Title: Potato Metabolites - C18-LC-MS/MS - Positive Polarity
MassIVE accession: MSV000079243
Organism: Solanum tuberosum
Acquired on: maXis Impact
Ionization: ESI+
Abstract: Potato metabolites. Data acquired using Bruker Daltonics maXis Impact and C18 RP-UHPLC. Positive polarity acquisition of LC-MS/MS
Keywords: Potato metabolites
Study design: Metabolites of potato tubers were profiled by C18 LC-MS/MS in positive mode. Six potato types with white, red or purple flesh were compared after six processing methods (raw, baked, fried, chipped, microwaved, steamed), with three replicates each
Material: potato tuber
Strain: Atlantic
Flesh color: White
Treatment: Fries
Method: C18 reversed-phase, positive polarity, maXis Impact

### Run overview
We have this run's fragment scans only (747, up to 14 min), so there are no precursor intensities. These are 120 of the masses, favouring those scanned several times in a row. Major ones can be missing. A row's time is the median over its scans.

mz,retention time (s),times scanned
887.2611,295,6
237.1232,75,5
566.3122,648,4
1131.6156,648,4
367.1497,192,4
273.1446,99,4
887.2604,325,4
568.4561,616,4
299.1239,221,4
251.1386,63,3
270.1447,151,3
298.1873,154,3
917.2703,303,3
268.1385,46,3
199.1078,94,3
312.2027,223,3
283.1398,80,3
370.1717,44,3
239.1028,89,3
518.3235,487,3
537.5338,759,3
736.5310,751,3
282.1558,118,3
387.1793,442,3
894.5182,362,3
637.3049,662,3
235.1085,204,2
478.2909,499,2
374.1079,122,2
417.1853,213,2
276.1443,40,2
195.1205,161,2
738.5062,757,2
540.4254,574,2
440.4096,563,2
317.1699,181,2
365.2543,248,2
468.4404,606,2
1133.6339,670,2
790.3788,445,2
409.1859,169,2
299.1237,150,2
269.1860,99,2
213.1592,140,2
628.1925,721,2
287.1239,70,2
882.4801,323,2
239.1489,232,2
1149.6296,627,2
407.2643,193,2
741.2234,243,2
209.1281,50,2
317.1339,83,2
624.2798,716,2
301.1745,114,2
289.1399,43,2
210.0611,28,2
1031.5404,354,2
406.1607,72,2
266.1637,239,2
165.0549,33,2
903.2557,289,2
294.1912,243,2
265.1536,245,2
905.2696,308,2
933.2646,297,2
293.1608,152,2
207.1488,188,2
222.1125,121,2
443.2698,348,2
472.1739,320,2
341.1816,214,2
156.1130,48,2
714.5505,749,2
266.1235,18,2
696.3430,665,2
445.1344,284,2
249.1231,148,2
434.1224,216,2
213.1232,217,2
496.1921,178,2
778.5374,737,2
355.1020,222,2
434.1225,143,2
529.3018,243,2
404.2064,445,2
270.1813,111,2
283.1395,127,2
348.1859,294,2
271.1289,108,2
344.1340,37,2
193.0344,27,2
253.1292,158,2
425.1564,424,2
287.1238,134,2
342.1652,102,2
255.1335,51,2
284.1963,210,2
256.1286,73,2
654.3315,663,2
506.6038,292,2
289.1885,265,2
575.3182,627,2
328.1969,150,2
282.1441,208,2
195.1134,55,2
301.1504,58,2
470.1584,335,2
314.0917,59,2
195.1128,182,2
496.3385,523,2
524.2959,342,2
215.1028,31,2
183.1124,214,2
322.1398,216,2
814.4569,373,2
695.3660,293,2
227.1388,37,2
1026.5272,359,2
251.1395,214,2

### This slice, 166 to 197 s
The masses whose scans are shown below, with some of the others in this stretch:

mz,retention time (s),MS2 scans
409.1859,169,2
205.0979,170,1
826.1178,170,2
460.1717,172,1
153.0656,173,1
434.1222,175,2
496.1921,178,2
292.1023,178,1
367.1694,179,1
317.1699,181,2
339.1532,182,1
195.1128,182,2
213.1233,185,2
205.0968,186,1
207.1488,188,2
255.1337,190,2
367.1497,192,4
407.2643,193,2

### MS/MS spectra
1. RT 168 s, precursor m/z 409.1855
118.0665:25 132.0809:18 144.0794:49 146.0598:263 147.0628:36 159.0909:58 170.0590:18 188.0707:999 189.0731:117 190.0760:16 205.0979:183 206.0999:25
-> Composition C22H25N4O4+; not identified further. (p = 0.99). Likely class: Indoles and derivatives.
Peaks: 205.0979 = C11H13N2O2+; 188.0707 = C11H10NO2+; 159.0909 = C10H11N2+; 146.0598 = C9H8NO+

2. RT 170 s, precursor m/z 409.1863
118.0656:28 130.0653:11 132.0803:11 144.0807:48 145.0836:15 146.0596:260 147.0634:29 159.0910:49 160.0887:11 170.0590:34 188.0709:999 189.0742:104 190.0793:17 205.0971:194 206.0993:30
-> Composition C22H25N4O4+; not identified further. (p = 0.99). Likely class: Indoles and derivatives.
Peaks: 205.0971 = C11H13N2O2+; 188.0709 = C11H10NO2+; 159.0910 = C10H11N2+; 146.0596 = C9H8NO+; 144.0807 = C10H10N+

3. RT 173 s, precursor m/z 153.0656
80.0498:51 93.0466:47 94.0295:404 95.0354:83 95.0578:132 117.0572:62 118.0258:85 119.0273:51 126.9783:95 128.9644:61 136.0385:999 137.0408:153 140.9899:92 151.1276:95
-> C7H9N2O2+; most likely C7H8N2O2 as [M+H]+. No structure assigned. (p = 0.96).
Peaks: 136.0385 = C7H6NO2+ loss of NH3; 94.0295 = C5H4NO+ loss of C2H5NO; 80.0498 = C5H6N+ loss of C2H3NO2
Chance of each structure for C7H8N2O2 [M+H]+: 43% N1-Methyl-4-pyridone-3-carboxamide, Cn1ccc(=O)c(C(N)=O)c1; 57% other

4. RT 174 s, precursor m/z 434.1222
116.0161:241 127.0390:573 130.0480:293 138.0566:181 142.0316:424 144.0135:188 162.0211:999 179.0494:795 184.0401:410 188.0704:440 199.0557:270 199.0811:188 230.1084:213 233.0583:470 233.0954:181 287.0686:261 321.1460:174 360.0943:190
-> C16H24N3O9S+; most likely C16H23N3O9S as [M+H]+. No structure assigned. (p = 0.78). Likely class: Carboxylic acids and derivatives. A better scan would help confirm this.
Peaks: 287.0686 = C11H15N2O5S+; 233.0954 = C9H17N2O3S+; 199.0811 = C6H15O7+; 188.0704 = C11H10NO2+; 184.0401 = C11H6NO2+; 142.0316 = C6H8NOS+; 127.0390 = C6H7O3+; 116.0161 = C4H6NOS+

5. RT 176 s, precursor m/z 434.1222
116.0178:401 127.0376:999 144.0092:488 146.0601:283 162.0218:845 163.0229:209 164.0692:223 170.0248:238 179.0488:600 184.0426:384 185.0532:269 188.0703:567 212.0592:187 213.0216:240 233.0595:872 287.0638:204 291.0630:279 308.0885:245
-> C16H24N3O9S+; most likely C16H23N3O9S as [M+H]+. No structure assigned. (p = 0.79). Likely class: Carboxylic acids and derivatives. A better scan would help confirm this.
Peaks: 308.0885 = C13H14N3O6+; 287.0638 = C11H13NO8+•; 213.0216 = C9H9O4S+; 212.0592 = C6H14NO5S+; 188.0703 = C11H10NO2+; 184.0426 = C8H10NO2S+; 162.0218 = C5H8NO3S+; 146.0601 = C9H8NO+; 127.0376 = C4H5N3O2+•

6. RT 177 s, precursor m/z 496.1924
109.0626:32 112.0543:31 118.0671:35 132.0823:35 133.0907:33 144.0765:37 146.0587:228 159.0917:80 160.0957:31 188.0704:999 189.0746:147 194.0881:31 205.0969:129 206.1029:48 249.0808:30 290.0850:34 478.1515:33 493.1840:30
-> C22H30N3O10+; most likely C22H29N3O10 as [M+H]+. No structure assigned. (p = 0.82). Likely class: Carboxylic acids and derivatives.
Peaks: 205.0969 = C11H13N2O2+; 188.0704 = C11H10NO2+; 159.0917 = C10H11N2+

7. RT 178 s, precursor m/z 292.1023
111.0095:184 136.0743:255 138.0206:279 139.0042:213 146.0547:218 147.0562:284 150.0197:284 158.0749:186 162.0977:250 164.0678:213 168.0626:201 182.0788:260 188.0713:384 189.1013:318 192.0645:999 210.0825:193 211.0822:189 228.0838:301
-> Composition C11H18NO8+; not identified further. A better scan would help confirm this.

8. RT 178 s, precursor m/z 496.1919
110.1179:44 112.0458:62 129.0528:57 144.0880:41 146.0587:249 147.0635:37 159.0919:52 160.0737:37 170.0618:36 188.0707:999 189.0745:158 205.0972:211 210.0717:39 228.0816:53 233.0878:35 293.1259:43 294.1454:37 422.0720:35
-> C22H30N3O10+; most likely C22H29N3O10 as [M+H]+. No structure assigned. (p = 0.81). Likely class: Carboxylic acids and derivatives.
Peaks: 205.0972 = C11H13N2O2+; 188.0707 = C11H10NO2+; 159.0919 = C10H11N2+

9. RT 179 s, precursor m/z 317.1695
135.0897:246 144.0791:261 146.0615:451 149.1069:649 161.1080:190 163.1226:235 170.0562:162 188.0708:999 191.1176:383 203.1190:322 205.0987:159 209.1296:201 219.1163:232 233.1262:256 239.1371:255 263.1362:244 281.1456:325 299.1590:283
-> C14H25N2O6+; most likely C14H24N2O6 as [M+H]+. No structure assigned. (p = 0.87). Likely class: Diazines. A better scan would help confirm this.
Peaks: 299.1590 = C14H23N2O5+ loss of H2O; 209.1296 = C11H17N2O2+; 205.0987 = C11H13N2O2+; 203.1190 = C12H15N2O+; 191.1176 = C11H15N2O+; 188.0708 = C11H10NO2+; 170.0562 = C8H10O4+•; 163.1226 = C10H15N2+; 161.1080 = C10H13N2+; 149.1069 = C9H13N2+
Chance of each structure for C14H24N2O6 [M+H]+: 15% CC(c1cnc(C(C)C(O)C(O)CO)cn1)C(O)C(O)CO; 85% other

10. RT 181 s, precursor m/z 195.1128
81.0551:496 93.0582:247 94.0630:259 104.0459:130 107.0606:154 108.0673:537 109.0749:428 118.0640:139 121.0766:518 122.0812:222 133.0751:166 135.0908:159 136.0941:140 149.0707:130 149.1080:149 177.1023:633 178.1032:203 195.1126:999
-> C10H15N2O2+; most likely C10H14N2O2 as [M+H]+. No structure assigned.

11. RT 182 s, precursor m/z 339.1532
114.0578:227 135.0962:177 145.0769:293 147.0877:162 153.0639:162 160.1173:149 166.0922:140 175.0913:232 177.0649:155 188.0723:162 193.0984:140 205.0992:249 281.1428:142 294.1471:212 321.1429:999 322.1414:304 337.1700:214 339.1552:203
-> Comes out with scan 9, and together they fit one molecule, C14H24N2O6, as [M+H]+ there and [M+Na]+ here. The ion is then C14H24N2NaO6+.
Peaks: 339.1552 = C14H24N2NaO6+ precursor; 321.1429 = C14H22N2NaO5+ loss of H2O; 177.0649 = C9H9N2O2+; 153.0639 = C5H10N2NaO2+; 145.0769 = C9H9N2+

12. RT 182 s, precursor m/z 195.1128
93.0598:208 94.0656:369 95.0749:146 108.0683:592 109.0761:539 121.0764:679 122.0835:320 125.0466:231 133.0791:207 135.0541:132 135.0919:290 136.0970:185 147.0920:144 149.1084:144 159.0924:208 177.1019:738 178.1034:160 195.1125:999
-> C10H15N2O2+; most likely C10H14N2O2 as [M+H]+. No structure assigned. (p = 0.97). Likely class: Carboxylic acids and derivatives.
Peaks: 195.1125 = C10H15N2O2+ precursor; 177.1019 = C10H13N2O+ loss of H2O; 159.0924 = C10H11N2+ loss of 2 H2O; 149.1084 = C9H13N2+ loss of CH2O2; 147.0920 = C9H11N2+ loss of CH4O2; 135.0919 = C8H11N2+ loss of C2H4O2; 135.0541 = C7H7N2O+ loss of C3H8O; 125.0466 = C6H7NO2+•; 122.0835 = C7H10N2+•; 121.0764 = C7H9N2+ loss of C3H6O2; 109.0761 = C6H9N2+ loss of C4H6O2; 108.0683 = C6H8N2+•; 94.0656 = C6H8N+

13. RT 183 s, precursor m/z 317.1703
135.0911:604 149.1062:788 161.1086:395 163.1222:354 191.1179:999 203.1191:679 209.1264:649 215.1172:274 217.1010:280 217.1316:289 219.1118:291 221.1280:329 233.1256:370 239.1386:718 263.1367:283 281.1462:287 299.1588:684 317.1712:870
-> C14H25N2O6+; most likely C14H24N2O6 as [M+H]+. No structure assigned. (p = 0.92). Likely class: Diazines.
Peaks: 317.1712 = C14H25N2O6+ precursor; 299.1588 = C14H23N2O5+ loss of H2O; 239.1386 = C12H19N2O3+ loss of C2H6O3; 221.1280 = C12H17N2O2+; 219.1118 = C12H15N2O2+; 215.1172 = C13H15N2O+; 203.1191 = C12H15N2O+; 191.1179 = C11H15N2O+; 163.1222 = C10H15N2+; 149.1062 = C9H13N2+; 135.0911 = C8H11N2+
Chance of each structure for C14H24N2O6 [M+H]+: 14% CC(c1cnc(C(C)C(O)C(O)CO)cn1)C(O)C(O)CO; 86% other

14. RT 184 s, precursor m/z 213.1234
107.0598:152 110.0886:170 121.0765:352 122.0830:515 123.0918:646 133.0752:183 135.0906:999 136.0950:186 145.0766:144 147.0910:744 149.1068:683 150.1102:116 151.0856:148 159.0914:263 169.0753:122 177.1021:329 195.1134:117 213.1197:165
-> C10H17N2O3+; most likely C10H16N2O3 as [M+H]+. No structure assigned. (p = 0.94). Likely class: Diazines.
Peaks: 195.1134 = C10H15N2O2+ loss of H2O; 177.1021 = C10H13N2O+ loss of 2 H2O; 159.0914 = C10H11N2+ loss of 3 H2O; 151.0856 = C8H11N2O+ loss of C2H6O2; 149.1068 = C9H13N2+ loss of CH2O2 + H2O; 147.0910 = C9H11N2+; 145.0766 = C9H9N2+; 135.0906 = C8H11N2+ loss of C2H6O3; 133.0752 = C8H9N2+; 123.0918 = C7H11N2+ loss of C3H6O3; 122.0830 = C7H10N2+•; 121.0765 = C7H9N2+ loss of C3H8O3; 107.0598 = C6H7N2+
Chance of each structure for C10H16N2O3 [M+H]+: 13% 4-(5,6-dimethylpyrazin-2-yl)butane-1,2,3-triol, Cc1ncc(CC(O)C(O)CO)nc1C; 6% Cc1cnc(C)c(CC(O)C(O)CO)n1 (in silico); 3% Cc1cnc(CC(O)C(O)CO)c(C)n1 (in silico); 78% other

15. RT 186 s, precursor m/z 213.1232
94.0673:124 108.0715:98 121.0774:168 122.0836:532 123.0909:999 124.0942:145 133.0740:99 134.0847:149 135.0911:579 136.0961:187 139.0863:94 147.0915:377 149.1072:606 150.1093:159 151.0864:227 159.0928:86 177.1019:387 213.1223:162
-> C10H17N2O3+; most likely C10H16N2O3 as [M+H]+. No structure assigned. (p = 0.97). Likely class: Diazines.
Peaks: 213.1223 = C10H17N2O3+ precursor; 177.1019 = C10H13N2O+ loss of 2 H2O; 159.0928 = C10H11N2+ loss of 3 H2O; 151.0864 = C8H11N2O+ loss of C2H6O2; 149.1072 = C9H13N2+ loss of CH2O2 + H2O; 147.0915 = C9H11N2+; 139.0863 = C7H11N2O+ loss of C3H6O2; 135.0911 = C8H11N2+ loss of C2H6O3; 134.0847 = C8H10N2+•; 123.0909 = C7H11N2+ loss of C3H6O3; 122.0836 = C7H10N2+•
Chance of each structure for C10H16N2O3 [M+H]+: 13% 4-(5,6-dimethylpyrazin-2-yl)butane-1,2,3-triol, Cc1ncc(CC(O)C(O)CO)nc1C; 6% Cc1cnc(C)c(CC(O)C(O)CO)n1 (in silico); 3% Cc1cnc(CC(O)C(O)CO)c(C)n1 (in silico); 78% other

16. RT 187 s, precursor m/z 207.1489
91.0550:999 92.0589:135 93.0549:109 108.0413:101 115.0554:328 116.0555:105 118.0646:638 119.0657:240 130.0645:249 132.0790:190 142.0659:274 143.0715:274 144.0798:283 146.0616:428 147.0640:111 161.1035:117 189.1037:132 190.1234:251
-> C12H19N2O+; most likely C12H18N2O as [M+H]+. No structure assigned. A better scan would help confirm this. (p = 0.81).
Peaks: 190.1234 = C12H16NO+ loss of NH3; 144.0798 = C10H10N+; 130.0645 = C9H8N+; 118.0646 = C8H8N+ loss of C4H11NO; 115.0554 = C9H7+; 91.0550 = C7H7+
Chance of each structure for C12H18N2O [M+H]+: 11% Pivhydrazine, CC(C)(C)C(=O)NNCc1ccccc1; 89% other

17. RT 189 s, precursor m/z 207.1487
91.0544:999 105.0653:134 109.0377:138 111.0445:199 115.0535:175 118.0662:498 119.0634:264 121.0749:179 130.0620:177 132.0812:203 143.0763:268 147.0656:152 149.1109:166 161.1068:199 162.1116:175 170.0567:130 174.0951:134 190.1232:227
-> C12H19N2O+; most likely C12H18N2O as [M+H]+. No structure assigned.

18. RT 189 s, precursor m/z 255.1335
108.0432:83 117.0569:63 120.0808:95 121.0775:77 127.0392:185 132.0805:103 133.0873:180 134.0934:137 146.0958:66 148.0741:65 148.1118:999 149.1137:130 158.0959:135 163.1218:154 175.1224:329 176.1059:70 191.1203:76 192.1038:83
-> C12H19N2O4+; most likely C12H18N2O4 as [M+H]+. No structure assigned. (p = 0.86).
Peaks: 176.1059 = C11H14NO+ loss of CH5NO3; 175.1224 = C11H15N2+ loss of CH4O4; 163.1218 = C10H15N2+ loss of C2H4O4; 158.0959 = C11H12N+; 148.1118 = C10H14N+; 146.0958 = C10H12N+; 132.0805 = C9H10N+; 127.0392 = C6H7O3+; 120.0808 = C8H10N+; 108.0432 = C6H6NO+

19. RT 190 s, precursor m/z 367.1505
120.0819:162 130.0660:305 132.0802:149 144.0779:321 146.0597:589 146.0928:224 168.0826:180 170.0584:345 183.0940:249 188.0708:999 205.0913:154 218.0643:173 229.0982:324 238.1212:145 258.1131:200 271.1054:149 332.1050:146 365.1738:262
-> Tentatively 1-beta-D-Glucopyranosyl-L-tryptophan, NC(Cc1cn(C2OC(CO)C(O)C(O)C2O)c2ccccc12)C(=O)O (C17H22N2O7, [M+H]+). (p = 0.50).
Peaks: 271.1054 = C12H17NO6+•; 258.1131 = C15H16NO3+; 238.1212 = C16H16NO+; 229.0982 = C13H13N2O2+; 218.0643 = C8H12NO6+; 188.0708 = C11H10NO2+; 170.0584 = C8H10O4+•; 146.0597 = C9H8NO+; 132.0802 = C9H10N+; 130.0660 = C9H8N+; 120.0819 = C8H10N+
Chance of each structure for C17H22N2O7 [M+H]+: 50% 1-beta-D-Glucopyranosyl-L-tryptophan, NC(Cc1cn(C2OC(CO)C(O)C(O)C2O)c2ccccc12)C(=O)O; 6% O=C(O)C(Cc1c[nH]c2ccccc12)NC1OC(CO)C(O)C(O)C1O; 5% Tryptophan 2-C-mannoside, NC(Cc1c(C2OC(CO)C(O)C(O)C2O)[nH]c2ccccc12)C(=O)O; 5% NC(Cc1c[nH]c2ccccc12)C(=O)OC1C(O)OC(CO)C(O)C1O; 34% other

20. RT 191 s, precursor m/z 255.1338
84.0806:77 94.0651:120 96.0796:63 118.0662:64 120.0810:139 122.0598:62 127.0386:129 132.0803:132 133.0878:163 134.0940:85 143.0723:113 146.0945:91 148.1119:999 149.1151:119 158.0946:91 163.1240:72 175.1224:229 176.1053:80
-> C12H19N2O4+; most likely C12H18N2O4 as [M+H]+. No structure assigned. (p = 0.88).
Peaks: 175.1224 = C11H15N2+ loss of CH4O4; 163.1240 = C10H15N2+ loss of C2H4O4; 148.1119 = C10H14N+; 143.0723 = C10H9N+•; 133.0878 = C9H11N+•; 132.0803 = C9H10N+; 127.0386 = C6H7O3+; 122.0598 = C7H8NO+; 120.0810 = C8H10N+; 118.0662 = C8H8N+; 96.0796 = C6H10N+; 94.0651 = C6H8N+; 84.0806 = C5H10N+

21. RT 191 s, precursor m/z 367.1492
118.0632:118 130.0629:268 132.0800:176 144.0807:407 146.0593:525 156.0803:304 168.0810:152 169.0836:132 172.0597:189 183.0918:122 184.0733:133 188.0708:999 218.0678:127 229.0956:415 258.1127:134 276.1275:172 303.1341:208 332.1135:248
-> Formula C17H22N2O7, ion [M+H]+. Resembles 1-beta-D-Glucopyranosyl-L-tryptophan (C(c1cn(C2OC(CO)C(O)C(O)C2O)c2ccccc12)C(N)C(=O)O) but not peak for peak; possibly an isomer. Class: Nucleosides, nucleotides, and analogues > Nucleoside and nucleotide analogues.
Peaks: 332.1135 = C17H18NO6+ loss of H2O + NH3; 303.1341 = C16H19N2O4+ loss of CH2O2 + H2O; 258.1127 = C15H16NO3+; 229.0956 = C13H13N2O2+; 218.0678 = C11H10N2O3+•; 188.0708 = C11H10NO2+; 183.0918 = C12H11N2+; 172.0597 = C7H10NO4+; 168.0810 = C12H10N+; 156.0803 = C11H10N+; 146.0593 = C9H8NO+; 144.0807 = C10H10N+; 132.0800 = C9H10N+

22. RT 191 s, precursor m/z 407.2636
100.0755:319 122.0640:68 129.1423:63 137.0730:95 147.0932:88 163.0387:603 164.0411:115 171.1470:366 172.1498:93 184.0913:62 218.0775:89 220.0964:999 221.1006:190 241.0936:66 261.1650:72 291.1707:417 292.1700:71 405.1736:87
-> C21H35N4O4+; most likely C21H34N4O4 as [M+H]+. No structure assigned. (p = 0.93).
Peaks: 292.1700 = C20H22NO+; 291.1707 = C16H23N2O3+; 241.0936 = C9H13N4O4+; 220.0964 = C12H14NO3+; 163.0387 = C9H7O3+; 100.0755 = C5H10NO+

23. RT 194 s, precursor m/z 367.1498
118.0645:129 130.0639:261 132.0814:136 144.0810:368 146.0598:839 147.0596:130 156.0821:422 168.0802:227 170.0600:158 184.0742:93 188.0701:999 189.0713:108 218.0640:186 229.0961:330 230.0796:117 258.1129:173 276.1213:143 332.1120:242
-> [M+H]+ of C17H22N2O7, probably 1-beta-D-Glucopyranosyl-L-tryptophan, NC(Cc1cn(C2OC(CO)C(O)C(O)C2O)c2ccccc12)C(=O)O. (p = 0.70). Likely class: Nucleoside and nucleotide analogues.
Peaks: 332.1120 = C17H18NO6+ loss of H2O + NH3; 276.1213 = C15H18NO4+ loss of C2H5NO3; 258.1129 = C15H16NO3+; 230.0796 = C13H12NO3+; 229.0961 = C13H13N2O2+; 188.0701 = C11H10NO2+; 170.0600 = C11H8NO+; 168.0802 = C12H10N+; 146.0598 = C9H8NO+; 144.0810 = C10H10N+; 132.0814 = C9H10N+; 130.0639 = C9H8N+ indolylmethyl (quinolinium); 118.0645 = C8H8N+
Chance of each structure for C17H22N2O7 [M+H]+: 70% 1-beta-D-Glucopyranosyl-L-tryptophan, NC(Cc1cn(C2OC(CO)C(O)C(O)C2O)c2ccccc12)C(=O)O; 9% Tryptophan 2-C-mannoside, NC(Cc1c(C2OC(CO)C(O)C(O)C2O)[nH]c2ccccc12)C(=O)O; 21% other

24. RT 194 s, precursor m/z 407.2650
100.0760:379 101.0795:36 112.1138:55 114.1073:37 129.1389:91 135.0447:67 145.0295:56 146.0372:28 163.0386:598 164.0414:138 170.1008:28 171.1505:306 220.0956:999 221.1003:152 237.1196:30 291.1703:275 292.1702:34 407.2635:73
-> C21H35N4O4+; most likely C21H34N4O4 as [M+H]+. No structure assigned. (p = 0.96).
Peaks: 407.2635 = C21H35N4O4+ precursor; 291.1703 = C16H23N2O3+; 171.1505 = C9H19N2O+; 163.0386 = C9H7O3+; 145.0295 = C9H5O2+; 135.0447 = C8H7O2+; 129.1389 = C7H17N2+; 100.0760 = C5H10NO+

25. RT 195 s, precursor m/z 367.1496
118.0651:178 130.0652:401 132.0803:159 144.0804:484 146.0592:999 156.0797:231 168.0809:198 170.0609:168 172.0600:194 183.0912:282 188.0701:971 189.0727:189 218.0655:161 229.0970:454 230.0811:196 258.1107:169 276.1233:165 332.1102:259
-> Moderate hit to 1-beta-D-Glucopyranosyl-L-tryptophan, NC(Cc1cn(C2OC(CO)C(O)C(O)C2O)c2ccccc12)C(=O)O; C17H22N2O7 as [M+H]+. The formula is firmer than the structure. Belongs to Nucleosides, nucleotides, and analogues > Nucleoside and nucleotide analogues.
Peaks: 276.1233 = C15H18NO4+ loss of C2H5NO3; 258.1107 = C15H16NO3+; 230.0811 = C13H12NO3+; 229.0970 = C13H13N2O2+; 218.0655 = C8H12NO6+; 188.0701 = C11H10NO2+; 183.0912 = C12H11N2+; 172.0600 = C7H10NO4+; 170.0609 = C11H8NO+; 168.0809 = C12H10N+; 156.0797 = C11H10N+; 146.0592 = C9H8NO+; 144.0804 = C10H10N+; 132.0803 = C9H10N+; 130.0652 = C9H8N+; 118.0651 = C8H8N+

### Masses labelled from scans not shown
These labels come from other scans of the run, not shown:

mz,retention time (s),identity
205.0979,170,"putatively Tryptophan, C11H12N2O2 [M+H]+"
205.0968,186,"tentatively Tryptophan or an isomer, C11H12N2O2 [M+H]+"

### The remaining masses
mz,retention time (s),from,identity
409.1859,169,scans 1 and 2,C22H25N4O4+
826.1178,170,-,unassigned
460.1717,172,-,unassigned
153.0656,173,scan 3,probably C7H8N2O2 [M+H]+
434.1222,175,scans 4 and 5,probably C16H23N3O9S [M+H]+
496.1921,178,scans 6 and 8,probably C22H29N3O10 [M+H]+
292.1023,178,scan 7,probably C11H18NO8+
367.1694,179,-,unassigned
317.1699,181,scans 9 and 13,probably C14H24N2O6 [M+H]+
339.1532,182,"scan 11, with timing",probably [M+Na]+ of the molecule that gives 317.1699 (C14H24N2O6)
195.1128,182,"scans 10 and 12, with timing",probably [M+H-H2O]+ of the molecule that gives 213.1233 (C10H16N2O3)
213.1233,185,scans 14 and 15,probably C10H16N2O3 [M+H]+
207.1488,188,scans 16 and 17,probably C12H18N2O [M+H]+
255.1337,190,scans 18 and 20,probably C12H18N2O4 [M+H]+
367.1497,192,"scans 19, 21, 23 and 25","likely 1-beta-D-Glucopyranosyl-L-tryptophan, C17H22N2O7 [M+H]+"
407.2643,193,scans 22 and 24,probably C21H34N4O4 [M+H]+

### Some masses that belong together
- At 181 s, 2 masses probably come from one molecule, C14H24N2O6: 317.1699 [M+H]+ and 339.1532 [M+Na]+.
- At 185 s, 2 masses probably come from one molecule, C10H16N2O3: 213.1233 [M+H]+ and 195.1128 [M+H-H2O]+.